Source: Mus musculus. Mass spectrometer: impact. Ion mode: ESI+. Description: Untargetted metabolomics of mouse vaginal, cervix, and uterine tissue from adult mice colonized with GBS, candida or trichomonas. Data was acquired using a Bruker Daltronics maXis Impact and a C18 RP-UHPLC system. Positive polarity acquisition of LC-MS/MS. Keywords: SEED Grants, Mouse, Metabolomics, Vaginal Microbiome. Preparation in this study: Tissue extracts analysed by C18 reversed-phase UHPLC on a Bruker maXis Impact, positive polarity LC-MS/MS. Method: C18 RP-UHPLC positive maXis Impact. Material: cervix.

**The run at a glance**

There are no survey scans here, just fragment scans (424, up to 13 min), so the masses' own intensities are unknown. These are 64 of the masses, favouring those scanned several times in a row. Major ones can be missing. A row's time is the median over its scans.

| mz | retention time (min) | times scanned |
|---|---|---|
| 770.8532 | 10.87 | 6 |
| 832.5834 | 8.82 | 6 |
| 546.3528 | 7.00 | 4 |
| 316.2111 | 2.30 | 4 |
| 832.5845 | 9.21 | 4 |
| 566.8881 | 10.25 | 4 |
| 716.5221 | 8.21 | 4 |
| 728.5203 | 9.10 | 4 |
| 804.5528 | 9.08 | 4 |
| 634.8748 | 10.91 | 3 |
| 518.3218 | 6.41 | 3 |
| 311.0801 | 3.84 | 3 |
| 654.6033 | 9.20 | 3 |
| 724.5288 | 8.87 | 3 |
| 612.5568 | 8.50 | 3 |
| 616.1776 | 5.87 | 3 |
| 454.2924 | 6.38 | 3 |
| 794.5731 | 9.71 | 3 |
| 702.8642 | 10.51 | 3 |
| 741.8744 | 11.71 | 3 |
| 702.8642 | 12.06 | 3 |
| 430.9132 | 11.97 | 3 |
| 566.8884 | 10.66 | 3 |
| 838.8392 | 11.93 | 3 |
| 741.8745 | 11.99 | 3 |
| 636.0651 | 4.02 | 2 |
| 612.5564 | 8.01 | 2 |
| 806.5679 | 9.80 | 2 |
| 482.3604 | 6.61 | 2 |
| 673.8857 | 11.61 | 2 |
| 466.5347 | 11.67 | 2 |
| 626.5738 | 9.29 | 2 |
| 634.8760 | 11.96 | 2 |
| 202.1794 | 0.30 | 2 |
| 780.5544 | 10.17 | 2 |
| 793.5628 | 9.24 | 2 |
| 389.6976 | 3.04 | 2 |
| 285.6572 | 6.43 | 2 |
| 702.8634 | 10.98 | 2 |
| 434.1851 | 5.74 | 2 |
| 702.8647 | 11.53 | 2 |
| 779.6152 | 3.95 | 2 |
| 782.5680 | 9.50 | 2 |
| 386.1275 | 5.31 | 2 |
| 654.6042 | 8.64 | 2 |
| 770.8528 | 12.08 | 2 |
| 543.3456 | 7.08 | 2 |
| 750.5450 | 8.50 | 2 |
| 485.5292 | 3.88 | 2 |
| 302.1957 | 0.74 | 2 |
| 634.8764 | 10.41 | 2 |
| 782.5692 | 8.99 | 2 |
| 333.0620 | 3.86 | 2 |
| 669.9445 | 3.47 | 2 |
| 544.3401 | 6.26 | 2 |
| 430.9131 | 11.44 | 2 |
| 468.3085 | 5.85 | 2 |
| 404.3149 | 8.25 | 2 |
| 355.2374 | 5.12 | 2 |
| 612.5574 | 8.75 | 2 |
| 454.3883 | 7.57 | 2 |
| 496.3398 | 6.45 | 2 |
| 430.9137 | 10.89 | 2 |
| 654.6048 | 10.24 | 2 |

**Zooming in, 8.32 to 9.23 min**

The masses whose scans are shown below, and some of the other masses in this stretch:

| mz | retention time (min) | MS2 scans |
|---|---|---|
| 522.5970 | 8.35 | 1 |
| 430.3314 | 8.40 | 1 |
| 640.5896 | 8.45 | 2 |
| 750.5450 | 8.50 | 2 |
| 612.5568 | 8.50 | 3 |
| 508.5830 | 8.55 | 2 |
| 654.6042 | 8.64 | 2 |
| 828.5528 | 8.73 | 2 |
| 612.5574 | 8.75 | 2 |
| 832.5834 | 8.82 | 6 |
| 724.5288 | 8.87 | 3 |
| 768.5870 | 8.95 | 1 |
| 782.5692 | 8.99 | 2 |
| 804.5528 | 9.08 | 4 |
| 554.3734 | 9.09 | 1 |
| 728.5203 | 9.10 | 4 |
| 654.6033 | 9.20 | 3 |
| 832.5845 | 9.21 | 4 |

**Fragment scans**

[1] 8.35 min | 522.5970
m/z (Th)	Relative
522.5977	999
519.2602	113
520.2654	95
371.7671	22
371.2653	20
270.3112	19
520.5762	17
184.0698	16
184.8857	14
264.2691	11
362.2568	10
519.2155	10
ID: Ion formula probably C36H76N+. A better scan would help confirm this.

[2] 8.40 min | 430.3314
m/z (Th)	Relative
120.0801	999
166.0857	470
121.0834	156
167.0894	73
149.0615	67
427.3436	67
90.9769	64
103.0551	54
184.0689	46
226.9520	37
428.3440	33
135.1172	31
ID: A weak lead: FA 18:1 amide of phenylalanine, C27H43NO3, [M+H]+. A better scan would help confirm this. Estimated probability 0.56.
Peaks:
166.0857 = C9H12NO2+
120.0801 = C8H10N+

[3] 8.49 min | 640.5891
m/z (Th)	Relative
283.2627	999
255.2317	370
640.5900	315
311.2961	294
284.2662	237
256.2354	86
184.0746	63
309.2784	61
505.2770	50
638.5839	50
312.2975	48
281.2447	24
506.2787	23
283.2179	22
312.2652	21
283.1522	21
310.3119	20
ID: Ion formula probably C39H78NO5+.
Peaks:
640.5900 = C39H78NO5+ precursor
309.2784 = C20H37O2+
283.2627 = C18H35O2+
255.2317 = C16H31O2+

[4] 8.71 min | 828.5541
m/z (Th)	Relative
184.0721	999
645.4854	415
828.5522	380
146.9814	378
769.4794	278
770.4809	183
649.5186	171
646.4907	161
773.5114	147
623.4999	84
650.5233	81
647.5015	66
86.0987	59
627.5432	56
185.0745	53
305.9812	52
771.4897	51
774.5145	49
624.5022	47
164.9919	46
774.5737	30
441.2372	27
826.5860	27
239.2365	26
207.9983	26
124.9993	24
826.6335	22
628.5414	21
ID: Ion formula probably C46H80NNaO8P+. Estimated probability 0.89.
Peaks:
828.5522 = C46H80NNaO8P+ precursor
771.4897 = C43H73NaO8P+ (C3H7N lost)
770.4809 = C43H72NaO8P+•
769.4794 = C43H71NaO8P+ (C3H9N lost)
164.9919 = C2H7NaO5P+
146.9814 = C2H5NaO4P+

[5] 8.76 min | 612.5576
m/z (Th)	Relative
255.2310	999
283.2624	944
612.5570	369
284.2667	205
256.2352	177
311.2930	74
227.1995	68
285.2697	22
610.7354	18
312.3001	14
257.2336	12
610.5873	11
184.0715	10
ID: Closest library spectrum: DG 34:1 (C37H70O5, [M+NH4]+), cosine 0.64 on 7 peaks; too weak to name it. Tentative formulas, best first: C37H74NO5+, score 0.60. Under C37H74NO5+: peaks explained: 311.2930 C20H39O2+, 283.2624 C18H35O2+, 255.2310 C16H31O2+, 227.1995 C14H27O2+.

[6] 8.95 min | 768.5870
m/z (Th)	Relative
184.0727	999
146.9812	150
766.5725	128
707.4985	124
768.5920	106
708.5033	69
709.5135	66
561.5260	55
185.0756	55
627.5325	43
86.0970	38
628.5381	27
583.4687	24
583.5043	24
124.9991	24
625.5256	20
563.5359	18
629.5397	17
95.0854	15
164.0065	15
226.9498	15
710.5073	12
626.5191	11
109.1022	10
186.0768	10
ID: Probably PC O-36:4, C44H82NO7P, as [M+H]+. A better scan would help confirm this. Estimated probability 0.73.
Peaks:
768.5920 = C44H83NO7P+ precursor
709.5135 = C41H74O7P+ (C3H9N lost)
627.5325 = C41H71O4+
561.5260 = C37H69O3+
184.0727 = C5H15NO4P+

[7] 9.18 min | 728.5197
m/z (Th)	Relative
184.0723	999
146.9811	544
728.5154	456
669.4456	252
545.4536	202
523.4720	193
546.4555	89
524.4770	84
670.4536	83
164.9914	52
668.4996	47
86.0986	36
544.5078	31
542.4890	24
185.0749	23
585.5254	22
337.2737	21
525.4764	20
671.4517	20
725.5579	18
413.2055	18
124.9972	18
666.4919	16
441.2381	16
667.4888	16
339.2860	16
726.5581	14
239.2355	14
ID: Ion formula probably C38H76NNaO8P+. Estimated probability 0.87.
Peaks:
728.5154 = C38H76NNaO8P+ precursor
669.4456 = C35H67NaO8P+ (C3H9N lost)
523.4720 = C33H63O4+
164.9914 = C2H7NaO5P+
146.9811 = C2H5NaO4P+

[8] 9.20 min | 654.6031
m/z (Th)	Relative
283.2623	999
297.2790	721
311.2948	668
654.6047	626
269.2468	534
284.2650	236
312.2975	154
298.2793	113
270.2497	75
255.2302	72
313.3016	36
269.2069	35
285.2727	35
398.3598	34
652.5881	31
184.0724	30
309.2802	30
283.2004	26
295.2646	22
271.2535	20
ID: Ion formula probably C40H80NO5+.
Peaks:
654.6047 = C40H80NO5+ precursor
311.2948 = C20H39O2+
297.2790 = C19H37O2+
283.2623 = C18H35O2+
269.2468 = C17H33O2+
255.2302 = C16H31O2+

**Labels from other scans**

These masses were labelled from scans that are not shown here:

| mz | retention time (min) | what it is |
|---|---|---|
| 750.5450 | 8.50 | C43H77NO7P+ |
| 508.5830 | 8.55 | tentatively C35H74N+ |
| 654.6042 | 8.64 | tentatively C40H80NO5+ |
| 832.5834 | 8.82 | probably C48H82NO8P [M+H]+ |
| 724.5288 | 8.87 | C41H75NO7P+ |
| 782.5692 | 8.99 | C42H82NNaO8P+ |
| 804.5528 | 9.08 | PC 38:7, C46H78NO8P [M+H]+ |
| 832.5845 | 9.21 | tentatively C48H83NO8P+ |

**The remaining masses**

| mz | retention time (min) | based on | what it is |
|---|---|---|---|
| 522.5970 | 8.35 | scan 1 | tentatively C36H76N+ |
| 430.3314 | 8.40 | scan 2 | tentatively FA 18:1 amide of phenylalanine, C27H43NO3 [M+H]+ |
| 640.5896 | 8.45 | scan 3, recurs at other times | tentatively C39H78NO5+ (perhaps background, or a peak's tail) |
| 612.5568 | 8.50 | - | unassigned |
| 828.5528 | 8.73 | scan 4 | tentatively C46H80NNaO8P+ |
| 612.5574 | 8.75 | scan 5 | unassigned |
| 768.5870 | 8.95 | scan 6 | likely PC O-36:4, C44H82NO7P [M+H]+ |
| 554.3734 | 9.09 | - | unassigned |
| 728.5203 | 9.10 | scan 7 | tentatively C38H76NNaO8P+ |
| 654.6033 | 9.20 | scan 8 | tentatively C40H80NO5+ |